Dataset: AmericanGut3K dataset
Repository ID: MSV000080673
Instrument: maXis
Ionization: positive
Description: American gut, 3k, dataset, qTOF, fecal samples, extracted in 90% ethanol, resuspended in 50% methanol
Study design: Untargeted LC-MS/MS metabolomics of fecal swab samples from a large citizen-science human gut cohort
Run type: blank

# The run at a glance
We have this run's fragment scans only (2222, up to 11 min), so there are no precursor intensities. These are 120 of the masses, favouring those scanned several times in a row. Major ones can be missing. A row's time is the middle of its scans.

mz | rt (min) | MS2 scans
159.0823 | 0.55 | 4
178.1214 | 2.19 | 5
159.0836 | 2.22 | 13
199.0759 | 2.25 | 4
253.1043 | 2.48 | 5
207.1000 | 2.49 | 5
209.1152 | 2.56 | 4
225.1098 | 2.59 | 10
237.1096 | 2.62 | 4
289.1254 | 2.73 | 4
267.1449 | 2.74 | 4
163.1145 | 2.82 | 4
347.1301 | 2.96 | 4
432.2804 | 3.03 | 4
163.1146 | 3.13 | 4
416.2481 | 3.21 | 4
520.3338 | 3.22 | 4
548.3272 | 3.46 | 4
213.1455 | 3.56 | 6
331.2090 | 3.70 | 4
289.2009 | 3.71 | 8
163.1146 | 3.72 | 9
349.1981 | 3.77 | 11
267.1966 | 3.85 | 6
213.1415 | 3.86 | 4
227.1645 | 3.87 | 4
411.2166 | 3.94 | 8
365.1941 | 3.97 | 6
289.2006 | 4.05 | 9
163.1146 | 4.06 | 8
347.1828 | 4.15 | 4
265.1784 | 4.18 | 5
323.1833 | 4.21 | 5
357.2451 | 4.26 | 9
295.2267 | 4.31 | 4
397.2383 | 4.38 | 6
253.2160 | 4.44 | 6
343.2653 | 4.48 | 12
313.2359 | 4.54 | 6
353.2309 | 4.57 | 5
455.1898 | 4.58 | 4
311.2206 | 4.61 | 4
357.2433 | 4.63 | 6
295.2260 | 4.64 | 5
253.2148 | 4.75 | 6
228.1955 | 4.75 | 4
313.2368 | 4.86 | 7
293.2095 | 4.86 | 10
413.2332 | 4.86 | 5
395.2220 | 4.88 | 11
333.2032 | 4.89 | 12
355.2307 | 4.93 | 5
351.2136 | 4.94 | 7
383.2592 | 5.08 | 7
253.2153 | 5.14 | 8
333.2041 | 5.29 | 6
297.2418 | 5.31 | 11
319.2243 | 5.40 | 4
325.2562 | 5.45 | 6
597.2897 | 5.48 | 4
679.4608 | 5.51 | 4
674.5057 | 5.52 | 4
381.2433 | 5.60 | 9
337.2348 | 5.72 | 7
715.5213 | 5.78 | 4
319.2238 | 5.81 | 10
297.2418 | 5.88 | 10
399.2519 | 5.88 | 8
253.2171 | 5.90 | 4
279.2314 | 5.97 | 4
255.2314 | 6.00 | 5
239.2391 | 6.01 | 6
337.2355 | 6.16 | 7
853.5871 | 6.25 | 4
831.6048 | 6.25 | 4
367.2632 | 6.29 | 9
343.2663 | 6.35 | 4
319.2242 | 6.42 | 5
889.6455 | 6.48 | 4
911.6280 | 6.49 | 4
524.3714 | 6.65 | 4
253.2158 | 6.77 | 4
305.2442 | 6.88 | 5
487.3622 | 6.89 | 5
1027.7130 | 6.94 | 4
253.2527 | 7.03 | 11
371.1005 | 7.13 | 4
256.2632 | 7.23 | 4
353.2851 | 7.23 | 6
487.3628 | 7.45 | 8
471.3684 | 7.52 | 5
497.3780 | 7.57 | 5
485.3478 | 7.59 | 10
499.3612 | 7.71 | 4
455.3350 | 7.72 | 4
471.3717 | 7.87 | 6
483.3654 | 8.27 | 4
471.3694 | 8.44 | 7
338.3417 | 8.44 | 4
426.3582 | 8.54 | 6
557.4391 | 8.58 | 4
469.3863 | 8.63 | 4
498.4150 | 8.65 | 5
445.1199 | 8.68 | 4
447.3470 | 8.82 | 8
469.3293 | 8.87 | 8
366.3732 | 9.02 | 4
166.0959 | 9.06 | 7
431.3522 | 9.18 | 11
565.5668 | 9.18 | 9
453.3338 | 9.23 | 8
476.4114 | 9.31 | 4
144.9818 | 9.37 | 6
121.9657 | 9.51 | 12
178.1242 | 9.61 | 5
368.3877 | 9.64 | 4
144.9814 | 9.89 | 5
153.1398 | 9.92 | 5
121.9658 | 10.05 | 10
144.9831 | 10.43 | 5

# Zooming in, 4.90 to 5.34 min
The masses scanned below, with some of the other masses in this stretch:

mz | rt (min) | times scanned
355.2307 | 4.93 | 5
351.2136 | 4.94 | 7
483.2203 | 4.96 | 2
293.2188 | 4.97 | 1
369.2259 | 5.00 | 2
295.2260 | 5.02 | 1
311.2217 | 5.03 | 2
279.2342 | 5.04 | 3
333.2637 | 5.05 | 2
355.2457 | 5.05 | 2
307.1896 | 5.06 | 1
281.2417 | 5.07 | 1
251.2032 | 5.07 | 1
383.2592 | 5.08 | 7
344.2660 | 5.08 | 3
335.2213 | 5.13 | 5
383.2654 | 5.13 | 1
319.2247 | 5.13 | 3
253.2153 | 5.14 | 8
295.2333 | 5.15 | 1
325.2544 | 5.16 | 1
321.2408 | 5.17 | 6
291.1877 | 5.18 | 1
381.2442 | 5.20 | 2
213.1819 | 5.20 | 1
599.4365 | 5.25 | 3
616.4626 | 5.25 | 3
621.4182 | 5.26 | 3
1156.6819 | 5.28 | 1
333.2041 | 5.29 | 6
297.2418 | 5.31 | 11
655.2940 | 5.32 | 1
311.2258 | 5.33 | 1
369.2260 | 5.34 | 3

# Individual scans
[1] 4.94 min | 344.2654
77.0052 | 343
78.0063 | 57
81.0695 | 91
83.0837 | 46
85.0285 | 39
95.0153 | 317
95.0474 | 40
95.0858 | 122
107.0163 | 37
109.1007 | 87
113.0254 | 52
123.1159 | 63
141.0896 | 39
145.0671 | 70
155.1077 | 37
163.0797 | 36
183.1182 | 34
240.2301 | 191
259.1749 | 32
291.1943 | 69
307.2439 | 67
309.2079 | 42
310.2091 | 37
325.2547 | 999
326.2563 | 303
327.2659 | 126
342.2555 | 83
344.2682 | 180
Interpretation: Small ions: 123.1159 C9H15+, 109.1007 C8H13+, 95.0858 C7H11+, 81.0695 C6H9+. Formula: undetermined. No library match.

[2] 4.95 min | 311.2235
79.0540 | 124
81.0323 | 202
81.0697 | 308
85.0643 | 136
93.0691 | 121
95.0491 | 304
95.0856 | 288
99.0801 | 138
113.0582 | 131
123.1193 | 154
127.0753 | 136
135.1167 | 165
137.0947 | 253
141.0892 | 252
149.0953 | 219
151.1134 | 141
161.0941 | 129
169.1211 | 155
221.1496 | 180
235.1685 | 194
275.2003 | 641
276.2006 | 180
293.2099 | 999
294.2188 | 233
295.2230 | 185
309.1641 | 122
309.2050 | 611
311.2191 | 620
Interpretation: Ion formula probably C18H31O4+. A better scan would help confirm this.
Peak assignments:
311.2191: C18H31O4+ precursor
294.2188: C18H30O3+•
293.2099: C18H29O3+ loss of H2O
275.2003: C18H27O2+ loss of 2 H2O
235.1685: C15H23O2+ loss of C3H8O2
169.1211: C10H17O2+
149.0953: C10H13O+
135.1167: C10H15+
127.0753: C7H11O2+
99.0801: C6H11O+
95.0856: C7H11+
95.0491: C6H7O+
93.0691: C7H9+
85.0643: C5H9O+
81.0697: C6H9+
79.0540: C6H7+

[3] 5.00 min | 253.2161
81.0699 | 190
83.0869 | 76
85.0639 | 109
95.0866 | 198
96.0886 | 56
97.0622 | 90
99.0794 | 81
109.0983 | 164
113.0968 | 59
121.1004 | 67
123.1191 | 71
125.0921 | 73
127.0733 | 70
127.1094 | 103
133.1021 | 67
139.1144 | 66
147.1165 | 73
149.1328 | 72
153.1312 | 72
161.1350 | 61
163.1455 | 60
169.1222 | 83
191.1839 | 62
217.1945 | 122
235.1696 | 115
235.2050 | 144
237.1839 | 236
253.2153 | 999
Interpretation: Ion formula C16H29O2+; adduct and structure open.

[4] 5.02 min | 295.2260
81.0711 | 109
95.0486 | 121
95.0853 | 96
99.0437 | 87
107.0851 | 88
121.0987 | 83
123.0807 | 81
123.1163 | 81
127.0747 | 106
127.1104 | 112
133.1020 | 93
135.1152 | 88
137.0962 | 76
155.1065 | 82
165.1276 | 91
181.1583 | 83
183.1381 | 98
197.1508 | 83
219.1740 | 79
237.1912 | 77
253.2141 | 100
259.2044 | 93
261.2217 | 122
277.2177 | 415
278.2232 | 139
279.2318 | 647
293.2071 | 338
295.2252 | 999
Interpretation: Ion formula C18H31O3+; adduct and structure open.

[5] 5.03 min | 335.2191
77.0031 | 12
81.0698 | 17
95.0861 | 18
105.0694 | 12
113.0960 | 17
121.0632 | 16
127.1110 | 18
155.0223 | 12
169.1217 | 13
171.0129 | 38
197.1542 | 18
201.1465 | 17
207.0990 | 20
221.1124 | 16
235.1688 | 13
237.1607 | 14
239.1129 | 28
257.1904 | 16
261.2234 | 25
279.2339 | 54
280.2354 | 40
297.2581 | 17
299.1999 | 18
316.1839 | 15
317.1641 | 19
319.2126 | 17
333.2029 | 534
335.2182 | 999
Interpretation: Formula candidates: C15H31N2O6+, score 0.10. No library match.

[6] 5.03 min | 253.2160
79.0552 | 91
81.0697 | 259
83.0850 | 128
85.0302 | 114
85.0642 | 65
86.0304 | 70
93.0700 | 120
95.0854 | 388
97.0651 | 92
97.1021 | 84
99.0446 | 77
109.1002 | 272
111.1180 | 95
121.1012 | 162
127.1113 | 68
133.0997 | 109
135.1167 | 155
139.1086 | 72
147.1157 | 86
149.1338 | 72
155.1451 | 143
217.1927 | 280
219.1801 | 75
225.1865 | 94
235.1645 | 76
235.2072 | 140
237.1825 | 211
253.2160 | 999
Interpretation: Ion formula C16H29O2+; adduct and structure open. A better scan would help confirm this.

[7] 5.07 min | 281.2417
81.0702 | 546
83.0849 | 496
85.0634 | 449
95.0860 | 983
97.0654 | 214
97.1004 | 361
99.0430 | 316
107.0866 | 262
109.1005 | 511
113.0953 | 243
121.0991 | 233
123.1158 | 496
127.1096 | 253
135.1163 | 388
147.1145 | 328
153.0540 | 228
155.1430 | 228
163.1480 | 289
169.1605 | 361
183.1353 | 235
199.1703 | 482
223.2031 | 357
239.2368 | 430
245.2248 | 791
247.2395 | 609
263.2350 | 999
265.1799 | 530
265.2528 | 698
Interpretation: Small ions: 81.0702 C6H9+. Formula: undetermined. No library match.

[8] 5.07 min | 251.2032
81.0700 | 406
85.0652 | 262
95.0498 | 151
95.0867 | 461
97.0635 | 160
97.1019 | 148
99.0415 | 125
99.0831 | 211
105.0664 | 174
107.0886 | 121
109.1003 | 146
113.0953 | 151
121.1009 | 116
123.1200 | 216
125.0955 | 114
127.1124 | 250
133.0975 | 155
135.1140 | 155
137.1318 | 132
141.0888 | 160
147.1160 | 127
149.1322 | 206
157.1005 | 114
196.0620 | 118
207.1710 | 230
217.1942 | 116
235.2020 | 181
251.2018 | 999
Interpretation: Small ions: 127.1124 C8H15O+, 97.1019 C7H13+. Formula: undetermined. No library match.

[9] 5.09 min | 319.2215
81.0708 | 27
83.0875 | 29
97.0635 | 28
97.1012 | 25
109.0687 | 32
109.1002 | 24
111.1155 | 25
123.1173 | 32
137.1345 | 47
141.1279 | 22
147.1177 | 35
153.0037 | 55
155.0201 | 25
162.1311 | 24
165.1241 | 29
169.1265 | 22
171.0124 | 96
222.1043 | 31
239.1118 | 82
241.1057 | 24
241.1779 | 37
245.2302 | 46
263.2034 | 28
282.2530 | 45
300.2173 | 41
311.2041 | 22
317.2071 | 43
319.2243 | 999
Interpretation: Small ions: 141.1279 C9H17O+, 123.1173 C9H15+, 109.1002 C8H13+, 97.1012 C7H13+. Formula: undetermined. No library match.

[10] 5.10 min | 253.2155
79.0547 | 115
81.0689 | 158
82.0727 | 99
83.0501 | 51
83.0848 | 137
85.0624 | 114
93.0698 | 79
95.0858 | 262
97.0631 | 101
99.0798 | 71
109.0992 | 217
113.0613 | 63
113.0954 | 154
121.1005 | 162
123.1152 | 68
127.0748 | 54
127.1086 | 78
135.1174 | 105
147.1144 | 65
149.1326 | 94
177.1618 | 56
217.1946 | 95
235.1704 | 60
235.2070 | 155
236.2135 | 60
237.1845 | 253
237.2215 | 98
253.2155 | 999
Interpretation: Ion formula C16H29O2+; adduct and structure open.
Peak assignments:
253.2155: C16H29O2+ precursor
237.1845: C15H25O2+ loss of CH4
217.1946: C16H25+ loss of 2 H2O
149.1326: C11H17+
135.1174: C10H15+
127.0748: C7H11O2+
121.1005: C9H13+
113.0954: C7H13O+
99.0798: C6H11O+
95.0858: C7H11+
93.0698: C7H9+
83.0848: C6H11+
81.0689: C6H9+
79.0547: C6H7+

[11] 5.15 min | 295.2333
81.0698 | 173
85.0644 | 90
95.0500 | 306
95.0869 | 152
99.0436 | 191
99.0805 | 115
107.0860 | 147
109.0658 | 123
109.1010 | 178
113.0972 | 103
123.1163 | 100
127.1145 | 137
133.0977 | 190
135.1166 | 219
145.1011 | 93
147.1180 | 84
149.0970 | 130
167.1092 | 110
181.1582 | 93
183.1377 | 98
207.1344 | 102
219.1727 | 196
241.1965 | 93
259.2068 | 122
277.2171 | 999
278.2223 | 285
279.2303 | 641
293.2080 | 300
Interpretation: Small ions: 95.0500 C6H7O+, 81.0698 C6H9+. Formula: undetermined. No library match.

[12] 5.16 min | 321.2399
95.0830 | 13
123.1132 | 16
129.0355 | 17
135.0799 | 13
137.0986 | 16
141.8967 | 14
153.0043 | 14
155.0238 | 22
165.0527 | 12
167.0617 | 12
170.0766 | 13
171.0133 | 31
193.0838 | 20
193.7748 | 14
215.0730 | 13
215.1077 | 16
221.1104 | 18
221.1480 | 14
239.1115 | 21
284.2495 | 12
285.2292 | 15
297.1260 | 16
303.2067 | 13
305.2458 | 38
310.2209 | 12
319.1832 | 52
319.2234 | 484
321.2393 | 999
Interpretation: Ion formula probably C20H33O3+. A better scan would help confirm this.

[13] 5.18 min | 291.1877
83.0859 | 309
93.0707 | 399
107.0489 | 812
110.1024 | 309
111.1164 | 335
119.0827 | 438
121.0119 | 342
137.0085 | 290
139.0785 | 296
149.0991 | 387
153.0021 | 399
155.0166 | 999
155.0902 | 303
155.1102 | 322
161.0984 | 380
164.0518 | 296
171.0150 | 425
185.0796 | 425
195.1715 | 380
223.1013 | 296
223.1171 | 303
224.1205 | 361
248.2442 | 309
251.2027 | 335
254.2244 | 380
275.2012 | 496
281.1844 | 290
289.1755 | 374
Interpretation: Small ions: 111.1164 C8H15+, 93.0707 C7H9+, 83.0859 C6H11+. Formula: undetermined. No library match.

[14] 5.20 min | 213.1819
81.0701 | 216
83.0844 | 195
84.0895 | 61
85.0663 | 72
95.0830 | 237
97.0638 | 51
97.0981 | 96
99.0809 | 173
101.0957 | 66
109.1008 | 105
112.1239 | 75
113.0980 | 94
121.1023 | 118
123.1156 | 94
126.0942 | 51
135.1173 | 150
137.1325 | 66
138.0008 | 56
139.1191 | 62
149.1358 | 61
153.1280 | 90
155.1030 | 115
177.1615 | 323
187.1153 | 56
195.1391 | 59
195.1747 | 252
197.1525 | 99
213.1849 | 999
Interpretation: Mass differences fit 2 H2O to 177.1615. Small ions: 137.1325 C10H17+, 83.0844 C6H11+. Formula: undetermined. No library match.

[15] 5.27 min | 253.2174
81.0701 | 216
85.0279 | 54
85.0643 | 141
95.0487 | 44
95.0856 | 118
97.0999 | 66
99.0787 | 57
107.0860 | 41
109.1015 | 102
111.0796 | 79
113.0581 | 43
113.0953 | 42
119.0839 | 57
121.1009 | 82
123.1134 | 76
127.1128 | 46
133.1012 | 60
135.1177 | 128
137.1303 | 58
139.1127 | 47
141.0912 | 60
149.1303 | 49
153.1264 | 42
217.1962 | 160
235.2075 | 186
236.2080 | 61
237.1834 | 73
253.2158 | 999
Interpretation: Ion formula probably C16H29O2+.
Peak assignments:
253.2158: C16H29O2+ precursor
237.1834: C15H25O2+ loss of CH4
153.1264: C10H17O+
141.0912: C8H13O2+
133.1012: C10H13+
121.1009: C9H13+
113.0953: C7H13O+
111.0796: C7H11O+
109.1015: C8H13+
107.0860: C8H11+
97.0999: C7H13+
95.0856: C7H11+
95.0487: C6H7O+
85.0643: C5H9O+
85.0279: C4H5O2+
81.0701: C6H9+

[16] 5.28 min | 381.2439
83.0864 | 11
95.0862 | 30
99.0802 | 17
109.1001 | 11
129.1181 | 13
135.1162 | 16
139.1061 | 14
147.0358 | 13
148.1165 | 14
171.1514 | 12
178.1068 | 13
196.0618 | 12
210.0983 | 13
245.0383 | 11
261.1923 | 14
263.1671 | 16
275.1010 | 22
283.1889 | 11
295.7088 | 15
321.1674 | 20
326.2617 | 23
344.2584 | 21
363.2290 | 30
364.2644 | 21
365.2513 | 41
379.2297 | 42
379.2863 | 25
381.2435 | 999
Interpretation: Small ions: 135.1162 C10H15+, 95.0862 C7H11+. Formula: undetermined. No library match.

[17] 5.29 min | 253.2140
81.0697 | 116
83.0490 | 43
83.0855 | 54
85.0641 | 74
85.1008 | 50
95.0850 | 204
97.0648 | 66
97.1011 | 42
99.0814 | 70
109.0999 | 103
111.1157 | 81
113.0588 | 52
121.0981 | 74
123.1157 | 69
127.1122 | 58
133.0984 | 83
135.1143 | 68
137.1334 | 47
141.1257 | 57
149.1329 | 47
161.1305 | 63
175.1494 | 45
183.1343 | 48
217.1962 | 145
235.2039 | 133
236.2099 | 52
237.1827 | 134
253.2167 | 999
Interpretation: Ion formula C16H29O2+; adduct and structure open.

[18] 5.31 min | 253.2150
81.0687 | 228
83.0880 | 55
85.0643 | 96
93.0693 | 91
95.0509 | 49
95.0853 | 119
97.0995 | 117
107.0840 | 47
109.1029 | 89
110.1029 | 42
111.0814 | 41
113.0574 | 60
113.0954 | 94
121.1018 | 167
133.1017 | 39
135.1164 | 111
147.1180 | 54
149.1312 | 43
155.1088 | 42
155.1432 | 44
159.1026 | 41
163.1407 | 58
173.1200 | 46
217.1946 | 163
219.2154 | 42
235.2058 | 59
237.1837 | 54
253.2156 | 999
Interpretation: Ion formula probably C16H29O2+.
Peak assignments:
253.2156: C16H29O2+ precursor
237.1837: C15H25O2+ loss of CH4
235.2058: C16H27O+ loss of H2O
217.1946: C16H25+ loss of 2 H2O
155.1432: C10H19O+ loss of C6H10O
149.1312: C11H17+
135.1164: C10H15+
133.1017: C10H13+
121.1018: C9H13+
113.0954: C7H13O+
95.0853: C7H11+
93.0693: C7H9+
85.0643: C5H9O+
81.0687: C6H9+

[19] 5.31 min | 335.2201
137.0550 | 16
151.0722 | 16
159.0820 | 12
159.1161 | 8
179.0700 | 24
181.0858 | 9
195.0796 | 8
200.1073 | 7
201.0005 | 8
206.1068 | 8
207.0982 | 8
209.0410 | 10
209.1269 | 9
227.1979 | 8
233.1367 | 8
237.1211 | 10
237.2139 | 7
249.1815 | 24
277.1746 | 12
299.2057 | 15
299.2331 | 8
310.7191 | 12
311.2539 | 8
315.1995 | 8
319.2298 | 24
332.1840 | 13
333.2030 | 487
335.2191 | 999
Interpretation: Ion formula C20H31O4+; adduct and structure open. A better scan would help confirm this.

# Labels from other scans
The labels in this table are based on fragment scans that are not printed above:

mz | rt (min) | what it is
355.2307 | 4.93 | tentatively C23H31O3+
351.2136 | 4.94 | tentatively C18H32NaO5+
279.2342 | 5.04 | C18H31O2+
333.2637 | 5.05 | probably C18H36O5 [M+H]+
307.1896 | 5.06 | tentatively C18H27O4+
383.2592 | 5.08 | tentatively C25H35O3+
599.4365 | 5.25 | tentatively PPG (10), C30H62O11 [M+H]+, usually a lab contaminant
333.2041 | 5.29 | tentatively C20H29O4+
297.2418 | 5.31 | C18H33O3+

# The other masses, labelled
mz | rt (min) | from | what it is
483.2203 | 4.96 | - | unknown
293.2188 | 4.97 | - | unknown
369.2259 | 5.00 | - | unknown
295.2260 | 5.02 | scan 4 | probably C18H31O3+
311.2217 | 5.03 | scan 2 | tentatively C18H31O4+
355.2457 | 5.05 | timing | probably [M+Na]+ of the molecule that gives 333.2637 (C18H36O5)
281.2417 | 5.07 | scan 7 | unknown
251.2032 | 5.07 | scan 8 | unknown
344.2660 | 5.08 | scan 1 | unknown
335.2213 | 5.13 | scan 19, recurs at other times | probably C20H31O4+ (perhaps background, or a peak's tail)
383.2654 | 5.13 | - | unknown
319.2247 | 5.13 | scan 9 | unknown
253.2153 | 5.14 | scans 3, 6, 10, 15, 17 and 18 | probably C16H29O2+
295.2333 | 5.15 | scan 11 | unknown
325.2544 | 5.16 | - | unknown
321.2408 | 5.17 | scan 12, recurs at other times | tentatively C20H33O3+ (perhaps background, or a peak's tail)
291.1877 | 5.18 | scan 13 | unknown
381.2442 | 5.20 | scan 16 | unknown
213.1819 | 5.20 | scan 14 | unknown
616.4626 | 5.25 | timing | probably [M+NH4]+ of the molecule that gives 599.4365 (tentatively PPG (10)), usually a lab contaminant
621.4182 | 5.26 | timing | probably [M+Na]+ of the molecule that gives 599.4365 (tentatively PPG (10)), usually a lab contaminant
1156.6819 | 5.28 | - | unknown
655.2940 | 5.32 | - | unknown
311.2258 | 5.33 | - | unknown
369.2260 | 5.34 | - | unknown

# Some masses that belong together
- At 5.05 min, 2 masses probably come from one molecule, C18H36O5: 333.2637 [M+H]+ and 355.2457 [M+Na]+.
- At 5.25 min, 3 masses probably come from one molecule, tentatively PPG (10) (C30H62O11), usually a lab contaminant: 599.4365 [M+H]+, 621.4182 [M+Na]+ and 616.4626 [M+NH4]+.